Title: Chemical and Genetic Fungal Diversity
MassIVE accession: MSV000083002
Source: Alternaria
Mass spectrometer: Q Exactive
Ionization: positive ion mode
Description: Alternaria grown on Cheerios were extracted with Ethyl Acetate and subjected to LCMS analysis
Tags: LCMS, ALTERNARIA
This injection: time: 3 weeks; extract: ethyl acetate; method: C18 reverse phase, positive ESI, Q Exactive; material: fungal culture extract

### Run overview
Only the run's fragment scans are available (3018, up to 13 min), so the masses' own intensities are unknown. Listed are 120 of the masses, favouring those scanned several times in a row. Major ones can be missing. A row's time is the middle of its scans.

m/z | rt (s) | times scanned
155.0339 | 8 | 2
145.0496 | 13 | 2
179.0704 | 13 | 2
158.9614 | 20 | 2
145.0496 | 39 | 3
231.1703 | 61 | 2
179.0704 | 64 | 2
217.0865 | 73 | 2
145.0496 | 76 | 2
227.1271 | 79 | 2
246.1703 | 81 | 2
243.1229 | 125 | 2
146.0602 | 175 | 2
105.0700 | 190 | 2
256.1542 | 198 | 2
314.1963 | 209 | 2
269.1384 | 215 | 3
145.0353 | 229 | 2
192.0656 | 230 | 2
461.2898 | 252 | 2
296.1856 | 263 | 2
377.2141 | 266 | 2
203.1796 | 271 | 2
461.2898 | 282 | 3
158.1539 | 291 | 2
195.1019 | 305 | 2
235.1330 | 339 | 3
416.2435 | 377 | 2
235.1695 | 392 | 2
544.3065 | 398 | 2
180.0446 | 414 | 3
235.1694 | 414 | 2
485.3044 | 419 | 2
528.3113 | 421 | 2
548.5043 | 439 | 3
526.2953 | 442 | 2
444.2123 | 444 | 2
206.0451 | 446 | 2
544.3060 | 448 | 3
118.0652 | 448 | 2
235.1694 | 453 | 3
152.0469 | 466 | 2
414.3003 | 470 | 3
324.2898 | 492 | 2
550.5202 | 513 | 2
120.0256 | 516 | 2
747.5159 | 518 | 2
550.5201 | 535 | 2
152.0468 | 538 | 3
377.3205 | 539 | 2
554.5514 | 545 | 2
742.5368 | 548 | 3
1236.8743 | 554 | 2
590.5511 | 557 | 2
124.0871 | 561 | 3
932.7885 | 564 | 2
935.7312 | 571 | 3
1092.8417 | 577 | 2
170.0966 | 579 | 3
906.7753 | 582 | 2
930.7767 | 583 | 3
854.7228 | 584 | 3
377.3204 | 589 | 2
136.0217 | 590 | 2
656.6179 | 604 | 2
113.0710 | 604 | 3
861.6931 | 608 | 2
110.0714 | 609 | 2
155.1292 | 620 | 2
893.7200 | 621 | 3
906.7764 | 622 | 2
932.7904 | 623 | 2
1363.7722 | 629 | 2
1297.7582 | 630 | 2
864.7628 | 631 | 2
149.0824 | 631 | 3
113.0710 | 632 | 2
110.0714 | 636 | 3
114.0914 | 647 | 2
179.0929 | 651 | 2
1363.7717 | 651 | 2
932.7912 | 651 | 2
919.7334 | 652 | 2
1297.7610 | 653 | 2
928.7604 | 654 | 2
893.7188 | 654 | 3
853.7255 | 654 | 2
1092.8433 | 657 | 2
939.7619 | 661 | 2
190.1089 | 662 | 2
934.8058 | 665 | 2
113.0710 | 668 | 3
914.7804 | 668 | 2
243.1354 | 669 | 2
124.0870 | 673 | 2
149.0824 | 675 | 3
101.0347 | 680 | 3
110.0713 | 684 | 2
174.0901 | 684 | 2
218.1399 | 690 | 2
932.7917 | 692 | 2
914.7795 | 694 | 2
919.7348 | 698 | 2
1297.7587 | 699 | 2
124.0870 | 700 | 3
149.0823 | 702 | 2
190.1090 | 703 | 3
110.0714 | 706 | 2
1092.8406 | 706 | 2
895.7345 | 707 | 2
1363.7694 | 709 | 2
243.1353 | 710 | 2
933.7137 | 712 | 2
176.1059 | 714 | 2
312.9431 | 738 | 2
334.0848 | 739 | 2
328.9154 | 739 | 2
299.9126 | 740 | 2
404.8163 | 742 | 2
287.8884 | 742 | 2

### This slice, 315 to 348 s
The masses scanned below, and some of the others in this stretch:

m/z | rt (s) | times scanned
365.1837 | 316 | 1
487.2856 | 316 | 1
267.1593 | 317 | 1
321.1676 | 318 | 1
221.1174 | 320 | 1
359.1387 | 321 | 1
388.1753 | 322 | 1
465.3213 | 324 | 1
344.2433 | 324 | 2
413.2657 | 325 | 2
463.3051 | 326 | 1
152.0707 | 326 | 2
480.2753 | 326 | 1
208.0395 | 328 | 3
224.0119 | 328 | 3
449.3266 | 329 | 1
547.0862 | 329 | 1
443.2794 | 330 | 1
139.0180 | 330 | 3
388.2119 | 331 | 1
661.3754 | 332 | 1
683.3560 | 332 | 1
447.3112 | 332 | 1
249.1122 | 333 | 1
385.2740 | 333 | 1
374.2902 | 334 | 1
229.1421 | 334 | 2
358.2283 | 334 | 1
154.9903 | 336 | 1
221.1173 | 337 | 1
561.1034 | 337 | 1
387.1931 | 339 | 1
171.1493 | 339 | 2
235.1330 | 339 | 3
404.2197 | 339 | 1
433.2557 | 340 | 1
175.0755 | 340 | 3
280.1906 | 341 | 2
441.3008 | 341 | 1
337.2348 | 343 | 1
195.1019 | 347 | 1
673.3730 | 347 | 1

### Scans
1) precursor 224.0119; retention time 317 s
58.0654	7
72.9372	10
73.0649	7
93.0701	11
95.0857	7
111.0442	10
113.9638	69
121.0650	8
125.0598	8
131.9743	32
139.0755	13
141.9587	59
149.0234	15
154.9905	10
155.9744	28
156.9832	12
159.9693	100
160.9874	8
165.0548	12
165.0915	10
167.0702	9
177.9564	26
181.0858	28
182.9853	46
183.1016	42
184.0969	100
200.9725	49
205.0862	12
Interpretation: Reads as iron adduct ion (FeC7H10N3O2+). Confidence 0.90.

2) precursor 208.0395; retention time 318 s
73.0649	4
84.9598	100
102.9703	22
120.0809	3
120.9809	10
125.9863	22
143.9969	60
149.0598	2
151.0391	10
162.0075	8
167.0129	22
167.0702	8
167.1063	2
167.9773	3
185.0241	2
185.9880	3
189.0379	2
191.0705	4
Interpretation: Reads as calcium adduct ion (CaC7H10N3O2+). This scan alone may not settle the call. Confidence 0.79.

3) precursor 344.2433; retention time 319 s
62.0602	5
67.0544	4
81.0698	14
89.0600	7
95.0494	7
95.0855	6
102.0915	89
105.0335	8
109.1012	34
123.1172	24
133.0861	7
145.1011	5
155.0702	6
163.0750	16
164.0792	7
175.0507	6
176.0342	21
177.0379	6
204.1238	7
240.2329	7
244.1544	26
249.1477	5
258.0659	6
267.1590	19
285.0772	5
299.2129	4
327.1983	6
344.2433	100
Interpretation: Fragments: 244.1544 C12H22NO4+, 123.1172 C9H15+, 109.1012 C8H13+, 102.0915 C5H12NO+. Ion formula probably C18H34NO5+. Confidence 0.61.

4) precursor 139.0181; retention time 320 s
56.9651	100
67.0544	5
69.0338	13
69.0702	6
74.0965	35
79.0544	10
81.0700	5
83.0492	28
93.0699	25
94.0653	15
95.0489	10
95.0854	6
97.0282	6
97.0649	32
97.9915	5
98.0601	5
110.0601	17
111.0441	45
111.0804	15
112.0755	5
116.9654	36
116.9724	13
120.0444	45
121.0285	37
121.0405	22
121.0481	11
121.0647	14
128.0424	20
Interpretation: Reads as calcium adduct ion (CaC4H7N2O+). This scan alone may not settle the call. Confidence 0.77.

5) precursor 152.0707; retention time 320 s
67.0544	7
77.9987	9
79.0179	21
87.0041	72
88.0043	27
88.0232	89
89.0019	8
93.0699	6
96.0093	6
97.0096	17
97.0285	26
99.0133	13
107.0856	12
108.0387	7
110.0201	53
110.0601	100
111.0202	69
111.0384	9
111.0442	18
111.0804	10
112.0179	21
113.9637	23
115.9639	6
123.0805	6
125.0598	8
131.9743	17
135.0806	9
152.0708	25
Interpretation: Ion C8H10NO2+, likely [M+H]+ of C8H9NO2; structure open. Some main peaks are unassigned, so the spectrum may be mixed.

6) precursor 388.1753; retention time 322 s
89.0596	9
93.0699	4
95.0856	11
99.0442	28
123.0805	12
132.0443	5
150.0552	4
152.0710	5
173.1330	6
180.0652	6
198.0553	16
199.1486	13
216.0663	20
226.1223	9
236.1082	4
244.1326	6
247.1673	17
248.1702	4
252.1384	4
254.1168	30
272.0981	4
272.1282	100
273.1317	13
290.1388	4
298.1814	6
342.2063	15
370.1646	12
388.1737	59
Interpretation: Peaks explained: 272.1282 C16H18NO3+, 254.1168 C16H16NO2+, 99.0442 C5H7O2+. Ion C21H26NO6+, likely [M+H]+ of C21H25NO6; structure open. Confidence 0.80.

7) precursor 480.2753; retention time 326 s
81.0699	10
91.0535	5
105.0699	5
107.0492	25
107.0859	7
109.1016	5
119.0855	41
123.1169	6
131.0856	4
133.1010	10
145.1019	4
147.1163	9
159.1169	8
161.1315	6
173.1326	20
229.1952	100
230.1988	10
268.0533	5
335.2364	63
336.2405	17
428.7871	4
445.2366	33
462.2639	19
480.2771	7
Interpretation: Assigned product ions: 335.2364 C24H31O+, 229.1952 C17H25+. Composition C29H38NO5+; not identified further. Confidence 0.98.

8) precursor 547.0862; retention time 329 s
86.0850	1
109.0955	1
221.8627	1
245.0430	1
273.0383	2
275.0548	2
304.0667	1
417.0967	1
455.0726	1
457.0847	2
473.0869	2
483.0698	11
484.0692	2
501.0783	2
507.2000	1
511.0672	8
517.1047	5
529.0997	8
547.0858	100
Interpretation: Ion formula probably C28H19O12+. This scan alone may not settle the call.

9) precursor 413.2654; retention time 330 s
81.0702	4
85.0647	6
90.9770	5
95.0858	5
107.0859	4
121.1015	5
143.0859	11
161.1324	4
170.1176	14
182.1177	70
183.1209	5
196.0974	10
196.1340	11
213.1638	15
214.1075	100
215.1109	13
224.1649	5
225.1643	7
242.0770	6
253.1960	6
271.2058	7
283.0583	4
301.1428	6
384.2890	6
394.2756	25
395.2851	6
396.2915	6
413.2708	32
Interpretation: Ranked ion formulas (unconfirmed): C21H37N2O6+, score 0.13. Low-mass fragments fit 170.1176 C9H16NO2+, 143.0859 C11H11+, 95.0858 C7H11+, 85.0647 C5H9O+.

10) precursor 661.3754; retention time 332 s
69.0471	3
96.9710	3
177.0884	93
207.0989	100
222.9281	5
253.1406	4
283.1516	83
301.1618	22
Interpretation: Not annotated.

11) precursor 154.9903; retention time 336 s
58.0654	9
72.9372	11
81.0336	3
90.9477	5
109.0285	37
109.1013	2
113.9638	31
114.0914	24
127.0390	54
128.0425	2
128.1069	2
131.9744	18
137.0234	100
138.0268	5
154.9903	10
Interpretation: Reads as iron adduct ion (FeC4H7N2O+). This scan alone may not settle the call. Confidence 0.91.

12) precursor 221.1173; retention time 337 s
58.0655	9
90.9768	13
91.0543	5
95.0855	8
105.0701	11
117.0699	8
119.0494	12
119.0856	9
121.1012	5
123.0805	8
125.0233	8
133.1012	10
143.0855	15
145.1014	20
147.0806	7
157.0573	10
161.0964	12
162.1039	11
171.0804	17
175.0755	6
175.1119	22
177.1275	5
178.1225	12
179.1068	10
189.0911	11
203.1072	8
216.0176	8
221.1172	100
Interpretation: Peaks explained: 175.1119 C12H15O+, 145.1014 C11H13+. Ion C13H17O3+, likely [M+H]+ of C13H16O3; structure open. Confidence 0.73.

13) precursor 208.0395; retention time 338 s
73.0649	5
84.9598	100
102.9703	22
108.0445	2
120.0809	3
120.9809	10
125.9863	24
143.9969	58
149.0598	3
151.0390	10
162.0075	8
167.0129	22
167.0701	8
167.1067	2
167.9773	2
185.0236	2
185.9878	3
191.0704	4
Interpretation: Reads as calcium adduct ion (CaC7H10N3O2+). This scan alone may not settle the call. Confidence 0.79.

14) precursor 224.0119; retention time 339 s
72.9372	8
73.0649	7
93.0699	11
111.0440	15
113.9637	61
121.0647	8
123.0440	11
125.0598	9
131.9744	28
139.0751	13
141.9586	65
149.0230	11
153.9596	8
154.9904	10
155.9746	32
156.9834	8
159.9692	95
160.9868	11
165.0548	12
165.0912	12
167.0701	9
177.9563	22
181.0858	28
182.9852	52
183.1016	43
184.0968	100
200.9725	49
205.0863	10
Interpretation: Reads as iron adduct ion (FeC7H10N3O2+). Confidence 0.90.

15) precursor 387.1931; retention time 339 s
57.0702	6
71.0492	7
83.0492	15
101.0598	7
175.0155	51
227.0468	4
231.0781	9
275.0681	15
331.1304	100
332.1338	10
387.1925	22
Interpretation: Fragments: 83.0492 C5H7O+, 71.0492 C4H7O+. Ion formula probably C21H27N2O5+.

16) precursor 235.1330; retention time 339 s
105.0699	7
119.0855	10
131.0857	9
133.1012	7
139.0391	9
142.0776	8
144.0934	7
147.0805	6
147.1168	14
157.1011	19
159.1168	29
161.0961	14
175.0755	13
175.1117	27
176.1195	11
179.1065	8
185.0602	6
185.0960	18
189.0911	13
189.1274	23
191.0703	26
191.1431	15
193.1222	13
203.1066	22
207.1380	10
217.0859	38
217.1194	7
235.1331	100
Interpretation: Peaks explained: 191.0703 C11H11O3+, 175.1117 C12H15O+, 159.1168 C12H15+. Ion C14H19O3+, likely [M+H]+ of C14H18O3; structure open. Confidence 0.90.
Chance of each structure for C14H18O3 [M+H]+:
Phomenin B, CC=C(C)C=C(C)c1cc(OC)c(C)c(=O)o1 (0.28)
CC=C(C)C=C(C)c1oc(=O)cc(OC)c1C (0.14)
CCC=C(C)C=Cc1cc(OC)c(C)c(=O)o1 (0.04)
other (0.54)

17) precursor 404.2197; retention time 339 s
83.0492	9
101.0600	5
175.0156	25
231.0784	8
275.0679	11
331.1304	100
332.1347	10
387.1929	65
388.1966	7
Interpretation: Reads as metal adduct ion. Confidence 0.57.

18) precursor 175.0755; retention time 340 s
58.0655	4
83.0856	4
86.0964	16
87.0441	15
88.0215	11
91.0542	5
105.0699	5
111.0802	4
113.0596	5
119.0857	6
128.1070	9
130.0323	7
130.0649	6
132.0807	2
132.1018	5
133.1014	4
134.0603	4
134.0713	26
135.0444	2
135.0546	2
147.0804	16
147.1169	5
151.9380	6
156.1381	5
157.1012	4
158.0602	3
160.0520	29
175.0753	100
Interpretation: Mass differences fit CO to 147.0804. Low-mass fragments fit 134.0713 C7H8N3+, 130.0649 C9H8N+, 128.1070 C7H14NO+, 119.0857 C9H11+, 86.0964 C5H12N+. Commonly read as 130.0649 (indole methylene), 86.0964 (leucine or isoleucine immonium), though other structures fit.

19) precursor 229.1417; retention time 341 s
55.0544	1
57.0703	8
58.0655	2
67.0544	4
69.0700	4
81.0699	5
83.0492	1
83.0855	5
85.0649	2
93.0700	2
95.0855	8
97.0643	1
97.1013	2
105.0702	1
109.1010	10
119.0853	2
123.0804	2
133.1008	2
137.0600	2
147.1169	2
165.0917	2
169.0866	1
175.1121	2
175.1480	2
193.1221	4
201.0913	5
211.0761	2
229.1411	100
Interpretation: Composition C10H22NaO4+; not identified further. May be an in-source fragment. Confidence 0.94.

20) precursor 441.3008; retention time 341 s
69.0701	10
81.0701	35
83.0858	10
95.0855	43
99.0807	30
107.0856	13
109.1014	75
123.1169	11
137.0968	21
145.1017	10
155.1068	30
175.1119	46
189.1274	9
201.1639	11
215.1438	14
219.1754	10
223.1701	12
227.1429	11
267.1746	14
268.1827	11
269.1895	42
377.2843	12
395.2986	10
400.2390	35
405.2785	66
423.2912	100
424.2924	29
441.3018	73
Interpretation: Assigned product ions: 405.2785 C28H37O2+, 175.1119 C12H15O+, 109.1014 C8H13+. Composition C28H41O4+; not identified further. Confidence 0.99. Likely class: Steroids and steroid derivatives.

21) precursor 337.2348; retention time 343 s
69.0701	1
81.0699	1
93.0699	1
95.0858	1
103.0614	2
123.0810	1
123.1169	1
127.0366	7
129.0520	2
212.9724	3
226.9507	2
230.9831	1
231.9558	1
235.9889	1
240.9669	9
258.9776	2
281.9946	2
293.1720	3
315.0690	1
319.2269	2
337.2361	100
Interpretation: Ion formula probably C18H34NaO4+. This scan alone may not settle the call.

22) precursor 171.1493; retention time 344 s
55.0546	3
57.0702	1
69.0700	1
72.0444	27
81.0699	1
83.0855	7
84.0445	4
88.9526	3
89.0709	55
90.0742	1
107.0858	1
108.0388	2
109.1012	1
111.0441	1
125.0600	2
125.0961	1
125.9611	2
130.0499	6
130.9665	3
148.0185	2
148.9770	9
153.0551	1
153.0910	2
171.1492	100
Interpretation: Fragments: 89.0709 C3H9N2O+, 72.0444 C3H6NO+. Tentatively 3-Cyclohexyl-1,1-dimethylurea, CN(C)C(=O)NC1CCCCC1 (C9H18N2O, [M+H]+). Confidence 0.60.
Chance of each structure for C9H18N2O [M+H]+:
3-Cyclohexyl-1,1-dimethylurea, CN(C)C(=O)NC1CCCCC1 (0.60)
other (0.40)

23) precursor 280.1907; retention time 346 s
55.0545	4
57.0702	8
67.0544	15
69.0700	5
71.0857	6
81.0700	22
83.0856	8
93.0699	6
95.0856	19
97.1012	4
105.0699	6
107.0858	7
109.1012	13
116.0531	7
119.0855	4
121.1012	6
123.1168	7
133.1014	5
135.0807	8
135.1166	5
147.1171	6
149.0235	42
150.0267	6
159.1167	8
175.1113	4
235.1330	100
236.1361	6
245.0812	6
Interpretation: Fragments: 235.1330 C14H19O3+, 149.0235 C8H5O3+, 109.1012 C8H13+, 95.0856 C7H11+, 81.0700 C6H9+, 67.0544 C5H7+. Ion C16H26NO3+, likely [M+NH4]+ of C16H22O3; structure open. Confidence 0.85.

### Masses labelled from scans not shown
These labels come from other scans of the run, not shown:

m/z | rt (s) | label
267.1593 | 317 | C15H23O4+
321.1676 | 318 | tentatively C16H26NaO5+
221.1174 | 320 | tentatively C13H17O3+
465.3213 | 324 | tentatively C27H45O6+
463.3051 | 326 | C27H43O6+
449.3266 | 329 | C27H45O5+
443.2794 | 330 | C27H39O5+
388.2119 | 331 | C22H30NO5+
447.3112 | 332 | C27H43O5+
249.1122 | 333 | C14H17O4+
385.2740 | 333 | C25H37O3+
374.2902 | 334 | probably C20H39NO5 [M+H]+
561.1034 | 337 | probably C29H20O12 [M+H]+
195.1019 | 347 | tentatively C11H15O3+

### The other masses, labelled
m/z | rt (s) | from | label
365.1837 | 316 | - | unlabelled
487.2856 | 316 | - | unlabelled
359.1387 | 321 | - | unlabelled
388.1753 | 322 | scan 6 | probably C21H25NO6 [M+H]+
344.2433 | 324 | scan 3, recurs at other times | tentatively C18H34NO5+ (perhaps background, or a peak's tail)
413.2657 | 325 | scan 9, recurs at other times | unlabelled (perhaps background, or a peak's tail)
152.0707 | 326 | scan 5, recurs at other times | probably C8H9NO2 [M+H]+ (the spectrum may be mixed) (perhaps background, or a peak's tail)
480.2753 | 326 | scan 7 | C29H38NO5+
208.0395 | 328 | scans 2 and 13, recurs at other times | probably a calcium adduct ion (perhaps background, or a peak's tail)
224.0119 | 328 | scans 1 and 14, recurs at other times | probably an iron adduct ion (perhaps background, or a peak's tail)
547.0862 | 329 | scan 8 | tentatively C28H19O12+
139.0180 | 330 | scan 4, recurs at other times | probably a calcium adduct ion (perhaps background, or a peak's tail)
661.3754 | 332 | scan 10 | unlabelled
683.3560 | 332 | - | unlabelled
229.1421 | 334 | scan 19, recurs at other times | probably C10H22NaO4+ (perhaps background, or a peak's tail)
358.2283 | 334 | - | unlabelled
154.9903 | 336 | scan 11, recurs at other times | probably an iron adduct ion (perhaps background, or a peak's tail)
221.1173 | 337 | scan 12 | probably C13H16O3 [M+H]+
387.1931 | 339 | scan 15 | tentatively C21H27N2O5+
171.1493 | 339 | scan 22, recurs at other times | tentatively 3-Cyclohexyl-1,1-dimethylurea, C9H18N2O [M+H]+ (perhaps background, or a peak's tail)
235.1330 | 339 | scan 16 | probably C14H18O3 [M+H]+
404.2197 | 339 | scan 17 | probably a metal adduct ion
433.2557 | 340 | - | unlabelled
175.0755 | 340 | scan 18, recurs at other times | unlabelled (perhaps background, or a peak's tail)
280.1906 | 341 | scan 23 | probably C16H22O3 [M+NH4]+
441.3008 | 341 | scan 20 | C28H41O4+
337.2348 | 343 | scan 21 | tentatively C18H34NaO4+
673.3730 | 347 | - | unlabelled